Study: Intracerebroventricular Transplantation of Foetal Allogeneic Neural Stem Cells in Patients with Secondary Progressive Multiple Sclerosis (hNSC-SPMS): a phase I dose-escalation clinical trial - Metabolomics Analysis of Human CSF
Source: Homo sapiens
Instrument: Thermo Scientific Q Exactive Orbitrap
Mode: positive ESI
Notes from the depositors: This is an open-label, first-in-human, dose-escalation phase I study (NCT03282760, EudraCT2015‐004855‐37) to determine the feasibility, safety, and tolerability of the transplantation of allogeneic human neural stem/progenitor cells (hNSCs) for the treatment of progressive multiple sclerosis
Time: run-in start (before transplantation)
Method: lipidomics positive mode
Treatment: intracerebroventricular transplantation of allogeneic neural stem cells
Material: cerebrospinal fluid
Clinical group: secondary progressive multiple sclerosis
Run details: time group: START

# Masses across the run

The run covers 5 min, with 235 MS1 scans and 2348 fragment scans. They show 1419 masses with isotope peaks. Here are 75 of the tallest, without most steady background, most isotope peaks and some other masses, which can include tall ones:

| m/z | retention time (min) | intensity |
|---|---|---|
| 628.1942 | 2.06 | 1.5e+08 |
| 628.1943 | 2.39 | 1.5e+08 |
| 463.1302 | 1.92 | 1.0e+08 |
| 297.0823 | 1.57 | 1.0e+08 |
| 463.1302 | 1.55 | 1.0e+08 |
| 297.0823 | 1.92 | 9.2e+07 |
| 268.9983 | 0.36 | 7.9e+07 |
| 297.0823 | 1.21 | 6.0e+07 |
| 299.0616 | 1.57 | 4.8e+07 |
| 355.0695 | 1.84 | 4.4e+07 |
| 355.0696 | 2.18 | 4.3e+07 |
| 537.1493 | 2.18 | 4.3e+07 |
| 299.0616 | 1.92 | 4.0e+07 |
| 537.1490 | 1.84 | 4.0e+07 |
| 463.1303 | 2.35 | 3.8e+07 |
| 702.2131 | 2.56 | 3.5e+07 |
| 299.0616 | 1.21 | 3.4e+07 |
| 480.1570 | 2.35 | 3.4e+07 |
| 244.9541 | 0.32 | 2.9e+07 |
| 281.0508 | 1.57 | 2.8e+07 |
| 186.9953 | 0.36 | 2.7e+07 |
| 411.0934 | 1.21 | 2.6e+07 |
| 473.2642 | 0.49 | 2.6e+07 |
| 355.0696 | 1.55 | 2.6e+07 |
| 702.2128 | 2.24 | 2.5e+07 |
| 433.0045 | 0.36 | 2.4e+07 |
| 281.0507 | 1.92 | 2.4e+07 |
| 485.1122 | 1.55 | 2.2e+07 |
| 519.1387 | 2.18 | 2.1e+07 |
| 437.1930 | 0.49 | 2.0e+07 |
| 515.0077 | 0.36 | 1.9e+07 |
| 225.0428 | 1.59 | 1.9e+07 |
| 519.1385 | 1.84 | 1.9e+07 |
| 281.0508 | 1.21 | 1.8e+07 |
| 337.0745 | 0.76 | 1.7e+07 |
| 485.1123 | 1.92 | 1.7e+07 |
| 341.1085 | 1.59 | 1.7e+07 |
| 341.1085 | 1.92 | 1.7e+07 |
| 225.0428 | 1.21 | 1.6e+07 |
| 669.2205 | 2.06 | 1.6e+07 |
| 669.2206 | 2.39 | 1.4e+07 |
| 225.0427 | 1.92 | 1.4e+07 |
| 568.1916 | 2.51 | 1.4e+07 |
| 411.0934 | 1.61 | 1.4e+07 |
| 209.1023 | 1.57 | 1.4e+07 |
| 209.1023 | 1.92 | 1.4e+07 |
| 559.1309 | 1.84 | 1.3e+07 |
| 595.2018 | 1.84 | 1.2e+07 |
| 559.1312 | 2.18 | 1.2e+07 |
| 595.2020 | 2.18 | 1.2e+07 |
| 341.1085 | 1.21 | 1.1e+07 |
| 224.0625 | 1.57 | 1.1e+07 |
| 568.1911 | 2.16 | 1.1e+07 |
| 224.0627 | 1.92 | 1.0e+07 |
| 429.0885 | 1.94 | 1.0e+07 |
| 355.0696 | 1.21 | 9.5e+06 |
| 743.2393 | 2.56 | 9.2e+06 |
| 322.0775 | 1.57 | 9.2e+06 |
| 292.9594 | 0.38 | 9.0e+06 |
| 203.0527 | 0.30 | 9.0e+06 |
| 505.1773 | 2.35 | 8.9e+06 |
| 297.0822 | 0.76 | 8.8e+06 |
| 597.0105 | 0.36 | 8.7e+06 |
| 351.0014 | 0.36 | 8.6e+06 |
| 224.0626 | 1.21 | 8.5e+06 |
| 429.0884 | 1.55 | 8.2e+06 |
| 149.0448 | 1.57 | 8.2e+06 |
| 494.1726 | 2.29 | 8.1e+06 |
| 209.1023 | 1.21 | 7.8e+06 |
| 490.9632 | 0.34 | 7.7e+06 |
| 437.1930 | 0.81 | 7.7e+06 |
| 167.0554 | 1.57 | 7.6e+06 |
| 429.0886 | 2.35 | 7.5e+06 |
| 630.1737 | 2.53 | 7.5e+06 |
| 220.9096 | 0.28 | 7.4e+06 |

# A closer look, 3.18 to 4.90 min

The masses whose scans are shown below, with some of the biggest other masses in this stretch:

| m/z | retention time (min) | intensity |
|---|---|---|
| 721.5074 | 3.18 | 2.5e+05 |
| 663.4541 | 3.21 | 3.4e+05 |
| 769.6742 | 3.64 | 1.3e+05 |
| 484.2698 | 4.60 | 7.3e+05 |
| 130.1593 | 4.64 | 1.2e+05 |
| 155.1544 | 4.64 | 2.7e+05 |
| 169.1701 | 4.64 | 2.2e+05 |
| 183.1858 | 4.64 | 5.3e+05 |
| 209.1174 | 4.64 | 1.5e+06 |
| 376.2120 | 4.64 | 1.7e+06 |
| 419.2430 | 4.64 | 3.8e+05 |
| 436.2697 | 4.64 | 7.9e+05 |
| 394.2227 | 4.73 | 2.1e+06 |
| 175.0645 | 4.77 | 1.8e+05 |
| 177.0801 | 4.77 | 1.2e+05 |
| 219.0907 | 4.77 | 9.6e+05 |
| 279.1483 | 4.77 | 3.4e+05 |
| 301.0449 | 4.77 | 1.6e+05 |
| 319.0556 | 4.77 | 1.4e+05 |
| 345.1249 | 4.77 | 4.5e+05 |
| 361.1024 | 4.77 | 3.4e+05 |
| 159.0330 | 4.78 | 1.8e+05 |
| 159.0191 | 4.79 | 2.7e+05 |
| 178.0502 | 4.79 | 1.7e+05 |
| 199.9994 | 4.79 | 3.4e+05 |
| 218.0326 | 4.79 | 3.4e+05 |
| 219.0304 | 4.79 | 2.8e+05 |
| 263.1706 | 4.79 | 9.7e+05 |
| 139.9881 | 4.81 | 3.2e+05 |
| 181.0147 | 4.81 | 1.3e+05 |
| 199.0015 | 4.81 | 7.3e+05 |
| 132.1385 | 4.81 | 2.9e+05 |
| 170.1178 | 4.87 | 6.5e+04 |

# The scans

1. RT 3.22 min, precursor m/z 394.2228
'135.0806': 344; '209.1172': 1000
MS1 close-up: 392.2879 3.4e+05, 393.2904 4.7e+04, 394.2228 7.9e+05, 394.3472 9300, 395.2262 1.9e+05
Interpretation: [M+NH4]+ of C21H28O6; probably Bisphenol A bis(2,3-dihydroxypropyl) ether, CC(C)(c1ccc(OCC(O)CO)cc1)c1ccc(OCC(O)CO)cc1 or a near isomer. Confidence 0.71. Likely class: Benzene and substituted derivatives.
Candidates for C21H28O6 [M+NH4]+, with the chance of each: Bisphenol A bis(2,3-dihydroxypropyl) ether, CC(C)(c1ccc(OCC(O)CO)cc1)c1ccc(OCC(O)CO)cc1 (0.48) | none of these (0.52)
Peak assignments: 135.0806 C9H11O+ | 209.1172 C12H17O3+

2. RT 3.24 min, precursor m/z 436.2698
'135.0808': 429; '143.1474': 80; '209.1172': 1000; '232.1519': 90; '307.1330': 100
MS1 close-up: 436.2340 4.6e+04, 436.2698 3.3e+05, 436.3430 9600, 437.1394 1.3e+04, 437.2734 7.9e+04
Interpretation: [M+NH4]+ of C24H34O6, probably CC(C)OCC(O)COc1ccc(C(C)(C)c2ccc(OCC(O)CO)cc2)cc1. Confidence 0.73. Likely class: Benzene and substituted derivatives. A better scan would help confirm this.
Candidates for C24H34O6 [M+NH4]+, with the chance of each: CC(C)OCC(O)COc1ccc(C(C)(C)c2ccc(OCC(O)CO)cc2)cc1 (0.73) | none of these (0.27)
Peak assignments: 135.0808 C9H11O+ | 209.1172 C12H17O3+

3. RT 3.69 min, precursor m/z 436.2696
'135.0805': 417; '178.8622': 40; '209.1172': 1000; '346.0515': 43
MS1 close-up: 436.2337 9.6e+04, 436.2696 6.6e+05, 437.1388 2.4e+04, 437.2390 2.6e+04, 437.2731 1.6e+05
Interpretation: Tentative composition C24H38NO6+. Confidence 0.57.
Peak assignments: 135.0805 C9H11O+ | 209.1172 C12H17O3+

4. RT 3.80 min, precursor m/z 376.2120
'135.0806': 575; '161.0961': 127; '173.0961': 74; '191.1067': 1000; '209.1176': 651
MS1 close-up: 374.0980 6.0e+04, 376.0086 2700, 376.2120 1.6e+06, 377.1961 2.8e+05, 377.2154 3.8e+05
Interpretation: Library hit: Bisphenol A (2,3-dihydroxypropyl) glycidyl ether; C21H26O5; [M+NH4]+; CC(C)(c1ccc(OCC(O)CO)cc1)c1ccc(OCC2CO2)cc1.
Peak assignments: 135.0806 C9H11O+ | 161.0961 C11H13O+ | 173.0961 C12H13O+ | 191.1067 C12H15O2+ (piece *C(C)(C)c1ccc(OCC2CO2)cc1) | 209.1176 C12H17O3+ (piece *C(C)(C)c1ccc(OCC(O)CO)cc1)

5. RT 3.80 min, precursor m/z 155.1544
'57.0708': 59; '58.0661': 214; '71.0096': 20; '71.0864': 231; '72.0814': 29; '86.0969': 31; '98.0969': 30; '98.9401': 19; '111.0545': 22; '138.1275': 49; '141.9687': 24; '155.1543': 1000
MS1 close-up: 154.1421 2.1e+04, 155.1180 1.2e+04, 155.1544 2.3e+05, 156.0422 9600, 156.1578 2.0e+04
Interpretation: Likely formula C9H18N2 ([M+H]+, ion C9H19N2+). Confidence 0.74.
Peak assignments: 57.0708 C4H9+ (C5H10N2 lost) | 58.0661 C3H8N+ (C6H11N lost) | 71.0864 C5H11+ (C4H8N2 lost) | 72.0814 C4H10N+ (C5H9N lost) | 86.0969 C5H12N+ (C4H7N lost) | 98.0969 C6H12N+ (C3H7N lost) | 138.1275 C9H16N+ (NH3 lost) | 155.1543 C9H19N2+ precursor

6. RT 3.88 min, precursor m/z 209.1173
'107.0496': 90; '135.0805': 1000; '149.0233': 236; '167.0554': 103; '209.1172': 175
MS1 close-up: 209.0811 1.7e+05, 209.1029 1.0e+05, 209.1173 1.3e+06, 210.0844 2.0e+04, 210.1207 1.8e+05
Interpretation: This mass peaks at the same time as that of scan 1, whose fragments include this mass, so it may be a piece broken off in the ion source. Going by this scan only: The ion is C12H17O3+. Possibly formed in the source. Confidence 0.99.
Peak assignments: 107.0496 C7H7O+ | 135.0805 C9H11O+ (C3H6O2 lost) | 209.1172 C12H17O3+ precursor

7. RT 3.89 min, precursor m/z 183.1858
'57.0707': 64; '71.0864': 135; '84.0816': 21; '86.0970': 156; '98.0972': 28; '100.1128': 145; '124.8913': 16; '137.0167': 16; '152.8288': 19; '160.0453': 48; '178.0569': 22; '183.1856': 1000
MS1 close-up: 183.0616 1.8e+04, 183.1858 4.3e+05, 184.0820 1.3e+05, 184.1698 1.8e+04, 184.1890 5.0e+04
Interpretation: The ion is C11H23N2+. Confidence 0.99.
Peak assignments: 57.0707 C4H9+ | 71.0864 C5H11+ | 84.0816 C5H10N+ (C6H13N lost) | 86.0970 C5H12N+ (C6H11N lost) | 98.0972 C6H12N+ (C5H11N lost) | 100.1128 C6H14N+ (C5H9N lost) | 183.1856 C11H23N2+ precursor

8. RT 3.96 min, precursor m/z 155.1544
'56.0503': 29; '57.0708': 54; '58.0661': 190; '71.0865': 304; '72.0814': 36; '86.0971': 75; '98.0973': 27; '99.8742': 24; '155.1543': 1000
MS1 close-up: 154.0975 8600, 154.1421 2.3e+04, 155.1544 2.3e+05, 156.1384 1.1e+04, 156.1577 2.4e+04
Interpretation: Likely formula C9H18N2 ([M+H]+, ion C9H19N2+). Confidence 0.74.
Peak assignments: 56.0503 C3H6N+ (C6H13N lost) | 57.0708 C4H9+ (C5H10N2 lost) | 58.0661 C3H8N+ (C6H11N lost) | 71.0865 C5H11+ (C4H8N2 lost) | 72.0814 C4H10N+ (C5H9N lost) | 86.0971 C5H12N+ (C4H7N lost) | 98.0973 C6H12N+ (C3H7N lost) | 155.1543 C9H19N2+ precursor

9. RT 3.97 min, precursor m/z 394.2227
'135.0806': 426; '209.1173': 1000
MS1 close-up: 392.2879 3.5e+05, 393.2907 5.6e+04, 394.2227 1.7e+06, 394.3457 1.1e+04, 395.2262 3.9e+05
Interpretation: Bisphenol A bis(2,3-dihydroxypropyl) ether, CC(C)(c1ccc(OCC(O)CO)cc1)c1ccc(OCC(O)CO)cc1; C21H28O6, [M+NH4]+. No standard was run. Confidence 0.90.
Candidates for C21H28O6 [M+NH4]+, with the chance of each: Bisphenol A bis(2,3-dihydroxypropyl) ether, CC(C)(c1ccc(OCC(O)CO)cc1)c1ccc(OCC(O)CO)cc1 (0.90) | none of these (0.10)
Peak assignments: 135.0806 C9H11O+ | 209.1173 C12H17O3+ (piece *C(C)(C)c1ccc(OCC(O)CO)cc1)

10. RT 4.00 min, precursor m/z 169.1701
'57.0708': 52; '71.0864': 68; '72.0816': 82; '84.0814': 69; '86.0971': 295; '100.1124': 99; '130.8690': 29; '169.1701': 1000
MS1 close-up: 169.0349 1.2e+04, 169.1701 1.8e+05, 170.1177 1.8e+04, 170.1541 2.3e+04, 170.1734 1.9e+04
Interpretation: The ion is C10H21N2+. Confidence 0.99.
Peak assignments: 57.0708 C4H9+ | 71.0864 C5H11+ (C5H10N2 lost) | 72.0816 C4H10N+ (C6H11N lost) | 84.0814 C5H10N+ (C5H11N lost) | 86.0971 C5H12N+ (C5H9N lost) | 100.1124 C6H14N+ (C4H7N lost) | 169.1701 C10H21N2+ precursor

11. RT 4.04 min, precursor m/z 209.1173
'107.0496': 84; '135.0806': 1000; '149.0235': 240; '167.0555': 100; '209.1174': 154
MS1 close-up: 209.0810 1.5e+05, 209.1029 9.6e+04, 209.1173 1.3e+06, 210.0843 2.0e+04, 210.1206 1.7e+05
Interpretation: This mass peaks at the same time as that of scan 1, whose fragments include this mass, so it may be a piece formed before the scan. Without that clue: The ion is C12H17O3+. Possibly formed in the source. Confidence 0.99.
Peak assignments: 107.0496 C7H7O+ | 135.0806 C9H11O+ (C3H6O2 lost) | 209.1174 C12H17O3+ precursor

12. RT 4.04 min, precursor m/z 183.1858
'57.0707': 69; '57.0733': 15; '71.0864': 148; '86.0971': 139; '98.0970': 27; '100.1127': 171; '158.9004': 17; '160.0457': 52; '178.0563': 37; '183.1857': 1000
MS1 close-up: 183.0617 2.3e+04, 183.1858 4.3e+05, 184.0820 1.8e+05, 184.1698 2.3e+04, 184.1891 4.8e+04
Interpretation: The ion is C11H23N2+. Confidence 0.99.
Peak assignments: 57.0707 C4H9+ | 71.0864 C5H11+ | 86.0971 C5H12N+ (C6H11N lost) | 98.0970 C6H12N+ (C5H11N lost) | 100.1127 C6H14N+ (C5H9N lost) | 183.1857 C11H23N2+ precursor

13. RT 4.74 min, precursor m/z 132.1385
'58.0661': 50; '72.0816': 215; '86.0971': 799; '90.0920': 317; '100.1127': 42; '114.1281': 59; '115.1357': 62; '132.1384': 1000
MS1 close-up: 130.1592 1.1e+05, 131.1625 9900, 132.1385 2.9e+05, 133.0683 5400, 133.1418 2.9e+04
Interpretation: Likely formula C7H17NO ([M+H]+, ion C7H18NO+). Confidence 0.79.
Candidates for C7H17NO [M+H]+, with the chance of each: N-methyl-N-propylpropan-1-amine oxide, CCC[N+](C)([O-])CCC (in silico) (0.13) | none of these (0.87)
Peak assignments: 58.0661 C3H8N+ (C4H10O lost) | 72.0816 C4H10N+ (C3H8O lost) | 86.0971 C5H12N+ (C2H6O lost) | 90.0920 C4H12NO+ (C3H6 lost) | 100.1127 C6H14N+ (CH4O lost) | 114.1281 C7H16N+ (H2O lost) | 132.1384 C7H18NO+ precursor

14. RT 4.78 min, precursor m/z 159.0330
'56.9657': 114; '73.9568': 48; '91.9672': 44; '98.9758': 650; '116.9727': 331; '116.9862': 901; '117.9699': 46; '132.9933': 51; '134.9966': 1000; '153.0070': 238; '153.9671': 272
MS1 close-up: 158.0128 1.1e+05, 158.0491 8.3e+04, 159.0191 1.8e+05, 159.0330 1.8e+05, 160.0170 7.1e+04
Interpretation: Reads as inorganic or metal-containing ion. Confidence 0.80. The spectrum may be mixed.

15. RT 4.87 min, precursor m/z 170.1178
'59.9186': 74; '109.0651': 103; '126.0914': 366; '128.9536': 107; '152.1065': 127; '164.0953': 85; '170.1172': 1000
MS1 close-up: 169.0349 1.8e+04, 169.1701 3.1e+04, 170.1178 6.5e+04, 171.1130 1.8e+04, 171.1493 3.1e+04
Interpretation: The ion is C9H16NO2+. A better scan would help confirm this. Confidence 0.97.
Peak assignments: 109.0651 C7H9O+ (C2H7NO lost) | 126.0914 C7H12NO+ (C2H4O lost) | 170.1172 C9H16NO2+ precursor

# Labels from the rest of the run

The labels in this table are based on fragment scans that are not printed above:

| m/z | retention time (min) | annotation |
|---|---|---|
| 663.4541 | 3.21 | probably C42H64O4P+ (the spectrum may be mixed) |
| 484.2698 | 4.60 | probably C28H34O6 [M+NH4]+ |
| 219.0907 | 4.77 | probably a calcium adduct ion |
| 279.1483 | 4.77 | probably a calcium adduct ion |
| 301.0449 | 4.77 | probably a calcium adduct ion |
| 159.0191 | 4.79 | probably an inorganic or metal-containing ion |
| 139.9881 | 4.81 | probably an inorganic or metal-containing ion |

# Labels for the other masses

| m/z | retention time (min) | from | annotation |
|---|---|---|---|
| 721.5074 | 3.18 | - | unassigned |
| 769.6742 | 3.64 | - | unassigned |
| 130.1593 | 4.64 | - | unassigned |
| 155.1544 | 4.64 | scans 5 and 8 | probably C9H18N2 [M+H]+ |
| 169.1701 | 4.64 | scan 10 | C10H21N2+ |
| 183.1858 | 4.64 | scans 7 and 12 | C11H23N2+ |
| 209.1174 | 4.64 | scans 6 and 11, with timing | C12H17O3+, probably an in-source fragment of the molecule that gives 394.2227 (likely Bisphenol A bis(2,3-dihydroxypropyl) ether or an isomer), usually a lab contaminant |
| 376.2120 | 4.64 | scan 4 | putatively Bisphenol A (2,3-dihydroxypropyl) glycidyl ether, C21H26O5 [M+NH4]+, usually a lab contaminant |
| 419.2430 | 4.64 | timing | probably [M+H]+ of the molecule that gives 436.2697 (C24H34O6), usually a lab contaminant |
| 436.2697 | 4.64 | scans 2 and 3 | likely CC(C)OCC(O)COc1ccc(C(C)(C)c2ccc(OCC(O)CO)cc2)cc1, C24H34O6 [M+NH4]+, usually a lab contaminant |
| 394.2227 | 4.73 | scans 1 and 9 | likely Bisphenol A bis(2,3-dihydroxypropyl) ether or an isomer, C21H28O6 [M+NH4]+, usually a lab contaminant |
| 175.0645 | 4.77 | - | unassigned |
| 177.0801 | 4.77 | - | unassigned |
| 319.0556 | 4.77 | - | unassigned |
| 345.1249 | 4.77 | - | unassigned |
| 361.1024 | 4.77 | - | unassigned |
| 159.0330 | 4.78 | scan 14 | probably an inorganic or metal-containing ion |
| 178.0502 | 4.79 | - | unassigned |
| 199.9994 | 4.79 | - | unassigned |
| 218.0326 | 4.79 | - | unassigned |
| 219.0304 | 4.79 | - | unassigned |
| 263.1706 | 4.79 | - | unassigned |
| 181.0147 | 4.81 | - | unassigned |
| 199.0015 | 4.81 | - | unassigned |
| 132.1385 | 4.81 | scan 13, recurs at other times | probably C7H17NO [M+H]+ (perhaps background, or a peak's tail) |
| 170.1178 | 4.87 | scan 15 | probably C9H16NO2+ |

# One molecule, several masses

- At 4.64 min, 2 masses probably come from one molecule, likely CC(C)OCC(O)COc1ccc(C(C)(C)c2ccc(OCC(O)CO)cc2)cc1 (C24H34O6), usually a lab contaminant: 436.2697 [M+NH4]+ and 419.2430 [M+H]+.
- At 4.73 min, 2 masses probably come from one molecule, likely Bisphenol A bis(2,3-dihydroxypropyl) ether or an isomer (C21H28O6), usually a lab contaminant: 394.2227 [M+NH4]+ and 209.1174 fragment.